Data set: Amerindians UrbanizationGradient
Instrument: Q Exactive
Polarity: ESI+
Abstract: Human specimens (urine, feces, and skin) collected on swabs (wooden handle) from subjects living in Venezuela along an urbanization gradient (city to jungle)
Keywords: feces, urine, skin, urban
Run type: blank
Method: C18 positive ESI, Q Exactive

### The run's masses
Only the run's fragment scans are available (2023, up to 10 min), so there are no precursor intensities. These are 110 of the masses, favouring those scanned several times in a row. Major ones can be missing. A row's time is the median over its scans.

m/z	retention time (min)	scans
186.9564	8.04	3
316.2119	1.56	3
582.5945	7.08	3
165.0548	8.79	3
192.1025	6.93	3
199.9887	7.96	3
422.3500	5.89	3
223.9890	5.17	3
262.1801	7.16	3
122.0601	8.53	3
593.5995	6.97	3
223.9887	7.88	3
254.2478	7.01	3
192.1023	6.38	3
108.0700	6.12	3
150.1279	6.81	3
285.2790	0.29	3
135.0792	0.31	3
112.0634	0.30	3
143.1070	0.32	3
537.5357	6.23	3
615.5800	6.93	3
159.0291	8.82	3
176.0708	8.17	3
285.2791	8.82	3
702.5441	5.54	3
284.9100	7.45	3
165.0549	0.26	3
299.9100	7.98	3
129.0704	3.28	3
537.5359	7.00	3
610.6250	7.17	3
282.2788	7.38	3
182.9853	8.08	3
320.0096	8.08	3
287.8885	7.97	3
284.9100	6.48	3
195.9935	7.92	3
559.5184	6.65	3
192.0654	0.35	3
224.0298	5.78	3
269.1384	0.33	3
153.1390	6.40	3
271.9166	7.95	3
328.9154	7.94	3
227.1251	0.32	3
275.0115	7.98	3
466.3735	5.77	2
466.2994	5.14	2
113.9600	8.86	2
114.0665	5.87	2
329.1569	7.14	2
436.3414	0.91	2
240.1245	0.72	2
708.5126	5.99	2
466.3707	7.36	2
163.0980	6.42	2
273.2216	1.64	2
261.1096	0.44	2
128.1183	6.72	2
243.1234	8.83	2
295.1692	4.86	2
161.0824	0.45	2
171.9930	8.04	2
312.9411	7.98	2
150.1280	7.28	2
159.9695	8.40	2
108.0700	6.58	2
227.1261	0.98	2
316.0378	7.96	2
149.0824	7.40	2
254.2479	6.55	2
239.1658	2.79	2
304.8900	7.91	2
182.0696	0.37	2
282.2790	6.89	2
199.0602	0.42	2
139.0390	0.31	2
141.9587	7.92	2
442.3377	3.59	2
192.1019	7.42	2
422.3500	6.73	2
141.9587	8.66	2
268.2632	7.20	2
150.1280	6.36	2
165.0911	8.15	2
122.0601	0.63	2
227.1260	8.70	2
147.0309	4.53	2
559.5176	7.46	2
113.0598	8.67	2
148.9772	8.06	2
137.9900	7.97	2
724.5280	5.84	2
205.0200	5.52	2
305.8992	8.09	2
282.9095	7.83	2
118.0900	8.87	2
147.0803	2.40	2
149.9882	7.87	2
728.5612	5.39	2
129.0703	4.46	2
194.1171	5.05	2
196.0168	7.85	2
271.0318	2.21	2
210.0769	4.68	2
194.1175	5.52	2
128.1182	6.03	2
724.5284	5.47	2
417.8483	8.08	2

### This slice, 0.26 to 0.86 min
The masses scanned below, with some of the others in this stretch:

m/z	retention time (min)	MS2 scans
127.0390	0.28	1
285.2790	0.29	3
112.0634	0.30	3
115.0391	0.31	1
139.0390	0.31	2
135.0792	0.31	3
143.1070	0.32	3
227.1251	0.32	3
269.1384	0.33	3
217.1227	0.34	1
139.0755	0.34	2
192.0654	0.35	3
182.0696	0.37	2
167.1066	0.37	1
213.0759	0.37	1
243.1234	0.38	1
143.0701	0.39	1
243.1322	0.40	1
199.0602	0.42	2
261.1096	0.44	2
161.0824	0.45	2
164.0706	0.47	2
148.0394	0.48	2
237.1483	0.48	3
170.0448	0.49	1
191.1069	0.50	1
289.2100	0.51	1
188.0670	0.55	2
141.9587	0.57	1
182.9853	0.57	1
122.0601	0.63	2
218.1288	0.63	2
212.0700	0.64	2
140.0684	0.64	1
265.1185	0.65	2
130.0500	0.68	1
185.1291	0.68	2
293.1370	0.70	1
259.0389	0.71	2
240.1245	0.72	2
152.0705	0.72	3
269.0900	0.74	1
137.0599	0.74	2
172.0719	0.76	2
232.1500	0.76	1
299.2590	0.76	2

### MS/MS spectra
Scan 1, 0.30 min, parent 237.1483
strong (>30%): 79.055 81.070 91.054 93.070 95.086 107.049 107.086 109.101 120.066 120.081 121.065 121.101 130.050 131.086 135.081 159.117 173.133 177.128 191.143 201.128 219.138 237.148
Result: Mass differences fit H2O to 219.138, 2 H2O to 201.128, CH2O2 to 191.143, C2H4O2 to 177.128. Low-mass fragments fit 173.133 C13H17+, 159.117 C12H15+, 135.081 C9H11O+, 131.086 C10H11+, 121.101 C9H13+, 121.065 C8H9O+, 109.101 C8H13+, 107.086 C8H11+, 107.049 C7H7O+, 95.086 C7H11+, 93.070 C7H9+, 91.054 C7H7+, 81.070 C6H9+, 79.055 C6H7+. Formula: undetermined. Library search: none.

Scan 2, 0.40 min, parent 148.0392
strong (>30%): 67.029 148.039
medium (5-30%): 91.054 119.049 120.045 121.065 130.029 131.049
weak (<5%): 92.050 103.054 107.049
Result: Composition C8H6NO2+; not identified further.

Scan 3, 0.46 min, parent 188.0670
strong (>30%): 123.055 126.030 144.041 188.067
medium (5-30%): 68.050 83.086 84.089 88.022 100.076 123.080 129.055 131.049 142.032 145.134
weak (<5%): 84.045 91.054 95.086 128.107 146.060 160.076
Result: Composition C6H10N3O4+; not identified further.

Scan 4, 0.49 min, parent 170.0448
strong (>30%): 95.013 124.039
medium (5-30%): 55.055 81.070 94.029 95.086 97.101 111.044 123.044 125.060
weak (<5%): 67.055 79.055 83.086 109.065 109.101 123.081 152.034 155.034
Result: [M+H]+ of C7H7NO4; probably N-(2-furoyl)glycine, O=C(O)CNC(=O)c1ccco1 or a near isomer.
Annotated peaks:
55.055 C4H7+
67.055 C5H7+
79.055 C6H7+
94.029 C5H4NO+
95.013 C5H3O2+
111.044 C6H7O2+
124.039 C6H6NO2+
152.034 C7H6NO3+
Chance of each structure for C7H7NO4 [M+H]+:
0.41 N-(2-furoyl)glycine, O=C(O)CNC(=O)c1ccco1
0.59 none of these

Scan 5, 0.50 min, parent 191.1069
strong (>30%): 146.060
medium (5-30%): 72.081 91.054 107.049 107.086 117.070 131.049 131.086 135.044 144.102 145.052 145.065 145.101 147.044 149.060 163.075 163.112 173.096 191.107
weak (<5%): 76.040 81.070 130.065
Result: Composition C12H15O2+; not identified further.

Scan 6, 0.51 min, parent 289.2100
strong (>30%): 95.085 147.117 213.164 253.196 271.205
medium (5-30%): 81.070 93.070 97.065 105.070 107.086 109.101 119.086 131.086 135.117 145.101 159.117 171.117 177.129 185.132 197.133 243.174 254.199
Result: Low-mass fragments fit 81.070 C6H9+. Formula: undetermined. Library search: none.

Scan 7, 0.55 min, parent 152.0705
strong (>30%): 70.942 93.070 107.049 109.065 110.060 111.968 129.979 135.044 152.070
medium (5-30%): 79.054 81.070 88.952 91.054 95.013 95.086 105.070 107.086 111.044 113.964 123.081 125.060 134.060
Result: Ion C8H10NO2+, likely [M+H]+ of C8H9NO2; structure open.
Annotated peaks:
79.054 C6H7+
81.070 C6H9+
91.054 C7H7+
93.070 C7H9+
95.013 C5H3O2+
107.049 C7H7O+
109.065 C7H9O+
110.060 C6H8NO+
111.044 C6H7O2+
125.060 C7H9O2+
134.060 C8H8NO+
135.044 C8H7O2+
152.070 C8H10NO2+ (precursor)
Chance of each structure for C8H9NO2 [M+H]+:
0.09 Acetaminophen, CC(=O)Nc1ccc(O)cc1
0.04 1,2,3,6-Tetrahydrophthalimide, O=C1NC(=O)C2CC=CCC12
0.87 none of these

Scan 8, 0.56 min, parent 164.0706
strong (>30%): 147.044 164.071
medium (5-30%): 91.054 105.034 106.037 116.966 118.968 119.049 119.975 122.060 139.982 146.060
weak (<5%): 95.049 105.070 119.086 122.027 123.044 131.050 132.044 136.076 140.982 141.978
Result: Ion C9H10NO2+, likely [M+H]+ of C9H9NO2; structure open.
Annotated peaks:
91.054 C7H7+
95.049 C6H7O+
105.034 C7H5O+
105.070 C8H9+
119.049 C8H7O+
122.060 C7H8NO+
123.044 C7H7O2+
132.044 C8H6NO+
136.076 C8H10NO+
146.060 C9H8NO+
147.044 C9H7O2+
164.071 C9H10NO2+ (precursor)

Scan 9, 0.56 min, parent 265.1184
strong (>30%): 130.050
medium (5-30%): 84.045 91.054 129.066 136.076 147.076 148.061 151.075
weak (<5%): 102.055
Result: [M+H]+ of Phenylacetylglutamine (C13H16N2O4); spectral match. NC(=O)CCC(NC(=O)Cc1ccccc1)C(=O)O. (Organic acids and derivatives > Carboxylic acids and derivatives).
Annotated peaks:
84.045 C4H6NO+
91.054 C7H7+ benzyl/tropylium
102.055 C4H8NO2+
129.066 C5H9N2O2+
130.050 C5H8NO3+ from *C(CCC(N)=O)C(=O)O
136.076 C8H10NO+ from *NC(=O)Cc1ccccc1
147.076 C5H11N2O3+ from *NC(CCC(N)=O)C(=O)O

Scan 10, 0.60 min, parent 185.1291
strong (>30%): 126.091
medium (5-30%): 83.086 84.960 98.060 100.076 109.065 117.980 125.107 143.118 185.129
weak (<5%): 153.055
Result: Ion C9H17N2O2+, likely [M+H]+ of C9H16N2O2; structure open.
Annotated peaks:
83.086 C6H11+
98.060 C5H8NO+
100.076 C5H10NO+
109.065 C7H9O+
125.107 C7H13N2+
126.091 C7H12NO+
143.118 C7H15N2O+
185.129 C9H17N2O2+ (precursor)
Chance of each structure for C9H16N2O2 [M+H]+:
0.51 N-[3-(2-oxopyrrolidin-1-yl)propyl]acetamide, CC(=O)NCCCN1CCCC1=O
0.49 none of these

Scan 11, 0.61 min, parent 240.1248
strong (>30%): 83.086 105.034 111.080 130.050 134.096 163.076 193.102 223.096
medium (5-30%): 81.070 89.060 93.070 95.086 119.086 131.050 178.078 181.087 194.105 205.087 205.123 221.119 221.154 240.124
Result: Mass differences fit H2O + NH3 to 205.087. Low-mass fragments fit 134.096 C9H12N+, 130.050 C5H8NO3+, 119.086 C9H11+, 95.086 C7H11+, 93.070 C7H9+, 89.060 C4H9O2+, 83.086 C6H11+, 81.070 C6H9+. Formula: undetermined. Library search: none.

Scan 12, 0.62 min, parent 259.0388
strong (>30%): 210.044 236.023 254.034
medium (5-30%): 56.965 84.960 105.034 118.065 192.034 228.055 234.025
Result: Reads as metal adduct ion.

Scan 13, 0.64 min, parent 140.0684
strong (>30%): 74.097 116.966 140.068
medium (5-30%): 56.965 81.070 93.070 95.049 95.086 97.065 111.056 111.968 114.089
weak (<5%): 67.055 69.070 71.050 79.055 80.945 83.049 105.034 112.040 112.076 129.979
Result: Best ion formula, uncertain: C5H11NNaO2+. This spectrum alone may not be enough to confirm it. Some main peaks are unassigned, so the spectrum may be mixed.

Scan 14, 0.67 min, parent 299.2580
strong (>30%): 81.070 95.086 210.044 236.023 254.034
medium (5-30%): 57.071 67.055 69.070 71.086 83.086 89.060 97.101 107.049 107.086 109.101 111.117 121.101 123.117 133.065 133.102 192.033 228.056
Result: Ion C18H35O3+, likely [M+H]+ of C18H34O3; structure open.
Annotated peaks:
57.071 C4H9+
67.055 C5H7+
69.070 C5H9+
71.086 C5H11+
81.070 C6H9+
83.086 C6H11+
95.086 C7H11+
97.101 C7H13+
107.049 C7H7O+
107.086 C8H11+
109.101 C8H13+
111.117 C8H15+
121.101 C9H13+
123.117 C9H15+
133.102 C10H13+
Chance of each structure for C18H34O3 [M+H]+:
0.10 FA 18:1+1O, CCCCCCCCC1OC1CCCCCCCC(=O)O
0.04 10-Oxooctadecanoic acid, CCCCCCCCC(=O)CCCCCCCCC(=O)O
0.86 none of these

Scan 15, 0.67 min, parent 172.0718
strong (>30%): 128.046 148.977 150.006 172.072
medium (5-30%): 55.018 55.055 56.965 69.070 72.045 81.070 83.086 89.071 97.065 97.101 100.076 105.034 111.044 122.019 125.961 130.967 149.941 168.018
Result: [M+H]+ of C6H9N3O3; best candidate, uncertain: Metronidazole, Cc1ncc([N+](=O)[O-])n1CCO.

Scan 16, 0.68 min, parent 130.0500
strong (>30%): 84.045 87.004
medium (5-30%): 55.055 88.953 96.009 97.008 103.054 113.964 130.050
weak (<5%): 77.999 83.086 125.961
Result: Composition C5H8NO3+; not identified further. Possibly formed in the source.

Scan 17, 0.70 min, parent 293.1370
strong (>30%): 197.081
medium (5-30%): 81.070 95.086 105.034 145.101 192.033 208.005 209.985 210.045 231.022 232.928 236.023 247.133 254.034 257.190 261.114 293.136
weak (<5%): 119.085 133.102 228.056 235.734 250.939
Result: Low-mass fragments fit 145.101 C11H13+, 95.086 C7H11+, 81.070 C6H9+. Formula: undetermined. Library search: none.

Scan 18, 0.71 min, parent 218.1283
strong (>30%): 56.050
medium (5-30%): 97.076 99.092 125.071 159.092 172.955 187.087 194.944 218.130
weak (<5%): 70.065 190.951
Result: Likely Noramidopyrine, CNc1c(C)n(C)n(-c2ccccc2)c1=O (C12H15N3O, [M+H]+). Class: Azoles.
Annotated peaks:
56.050 C3H6N+
70.065 C4H8N+
97.076 C5H9N2+
99.092 C5H11N2+
125.071 C6H9N2O+
159.092 C10H11N2+
187.087 C11H11N2O+
218.130 C12H16N3O+ (precursor)
Chance of each structure for C12H15N3O [M+H]+:
0.89 Noramidopyrine, CNc1c(C)n(C)n(-c2ccccc2)c1=O
0.11 none of these

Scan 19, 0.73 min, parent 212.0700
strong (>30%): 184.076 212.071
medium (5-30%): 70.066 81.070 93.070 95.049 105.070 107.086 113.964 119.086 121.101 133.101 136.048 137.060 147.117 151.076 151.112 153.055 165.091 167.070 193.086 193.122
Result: Mass differences fit CO to 184.076. Low-mass fragments fit 153.055 C8H9O3+, 133.101 C10H13+, 119.086 C9H11+, 105.070 C8H9+, 95.049 C6H7O+, 93.070 C7H9+, 81.070 C6H9+, 70.066 C4H8N+. Tentative formulas, best first: C13H10NO2+, score 0.24. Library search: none.

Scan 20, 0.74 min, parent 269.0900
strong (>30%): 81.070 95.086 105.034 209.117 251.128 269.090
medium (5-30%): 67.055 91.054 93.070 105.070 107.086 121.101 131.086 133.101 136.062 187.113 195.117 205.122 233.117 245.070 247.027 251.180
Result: Composition C13H14N2NaO3+; not identified further. Class: Carboxylic acids and derivatives. This ion alone may not settle the call.
Annotated peaks:
67.055 C5H7+
81.070 C6H9+
91.054 C7H7+
93.070 C7H9+
95.086 C7H11+
105.034 C7H5O+
105.070 C8H9+
107.086 C8H11+
121.101 C9H13+
131.086 C10H11+
133.101 C10H13+
269.090 C13H14N2NaO3+ (precursor)

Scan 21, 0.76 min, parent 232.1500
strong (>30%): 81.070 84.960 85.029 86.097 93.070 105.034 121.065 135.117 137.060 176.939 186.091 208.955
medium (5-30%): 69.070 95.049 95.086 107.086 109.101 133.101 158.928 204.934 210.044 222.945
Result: Low-mass fragments fit 109.101 C8H13+, 95.086 C7H11+, 81.070 C6H9+, 69.070 C5H9+. Formula: undetermined. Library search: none.

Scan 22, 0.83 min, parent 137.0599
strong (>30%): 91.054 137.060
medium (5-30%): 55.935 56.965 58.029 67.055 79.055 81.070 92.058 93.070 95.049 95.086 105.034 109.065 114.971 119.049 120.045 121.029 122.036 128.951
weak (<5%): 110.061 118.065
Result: Composition C8H9O2+; not identified further. Possibly formed in the source.
Annotated peaks:
67.055 C5H7+
79.055 C6H7+
81.070 C6H9+
91.054 C7H7+
93.070 C7H9+
95.049 C6H7O+
105.034 C7H5O+
109.065 C7H9O+
119.049 C8H7O+
121.029 C7H5O2+
122.036 C7H6O2+•
137.060 C8H9O2+ (precursor)

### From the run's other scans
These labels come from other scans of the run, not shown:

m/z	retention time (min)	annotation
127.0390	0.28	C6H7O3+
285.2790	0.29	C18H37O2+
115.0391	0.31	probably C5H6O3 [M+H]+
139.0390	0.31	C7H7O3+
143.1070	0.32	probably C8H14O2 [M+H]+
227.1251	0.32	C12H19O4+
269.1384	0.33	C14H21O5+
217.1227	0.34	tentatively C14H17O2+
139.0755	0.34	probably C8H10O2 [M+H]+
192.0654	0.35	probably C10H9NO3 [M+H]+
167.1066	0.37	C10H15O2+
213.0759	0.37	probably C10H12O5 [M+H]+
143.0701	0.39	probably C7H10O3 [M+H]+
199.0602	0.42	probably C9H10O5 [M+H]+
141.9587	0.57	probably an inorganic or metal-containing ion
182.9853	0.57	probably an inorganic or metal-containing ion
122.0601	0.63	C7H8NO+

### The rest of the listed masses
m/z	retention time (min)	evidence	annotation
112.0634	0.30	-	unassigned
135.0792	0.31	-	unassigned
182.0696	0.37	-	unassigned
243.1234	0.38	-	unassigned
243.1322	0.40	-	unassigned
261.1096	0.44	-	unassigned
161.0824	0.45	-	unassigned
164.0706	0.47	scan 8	probably C9H9NO2 [M+H]+
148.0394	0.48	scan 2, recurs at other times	probably C8H6NO2+ (perhaps background, or a peak's tail)
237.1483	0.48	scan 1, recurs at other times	unassigned (perhaps background, or a peak's tail)
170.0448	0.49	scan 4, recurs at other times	likely N-(2-furoyl)glycine or an isomer, C7H7NO4 [M+H]+ (perhaps background, or a peak's tail)
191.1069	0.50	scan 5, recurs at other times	probably C12H15O2+ (perhaps background, or a peak's tail)
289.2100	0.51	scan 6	unassigned
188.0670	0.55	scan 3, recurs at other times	probably C6H10N3O4+ (perhaps background, or a peak's tail)
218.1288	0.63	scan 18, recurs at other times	likely Noramidopyrine, C12H15N3O [M+H]+ (perhaps background, or a peak's tail)
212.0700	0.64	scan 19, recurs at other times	unassigned (perhaps background, or a peak's tail)
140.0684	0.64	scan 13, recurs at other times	tentatively C5H11NNaO2+ (the spectrum may be mixed) (perhaps background, or a peak's tail)
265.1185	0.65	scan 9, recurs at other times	putatively Phenylacetylglutamine, C13H16N2O4 [M+H]+ (perhaps background, or a peak's tail)
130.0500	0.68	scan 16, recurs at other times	probably C5H8NO3+ (perhaps background, or a peak's tail)
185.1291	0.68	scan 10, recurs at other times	probably C9H16N2O2 [M+H]+ (perhaps background, or a peak's tail)
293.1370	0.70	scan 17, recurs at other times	unassigned (perhaps background, or a peak's tail)
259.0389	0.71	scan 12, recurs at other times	probably a metal adduct ion (perhaps background, or a peak's tail)
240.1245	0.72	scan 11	unassigned
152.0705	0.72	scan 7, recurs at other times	probably C8H9NO2 [M+H]+ (perhaps background, or a peak's tail)
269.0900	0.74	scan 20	probably C13H14N2NaO3+
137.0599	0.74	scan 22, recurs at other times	C8H9O2+ (perhaps background, or a peak's tail)
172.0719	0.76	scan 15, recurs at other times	tentatively Metronidazole, C6H9N3O3 [M+H]+ (perhaps background, or a peak's tail)
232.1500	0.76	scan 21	unassigned
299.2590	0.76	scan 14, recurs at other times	probably C18H34O3 [M+H]+ (perhaps background, or a peak's tail)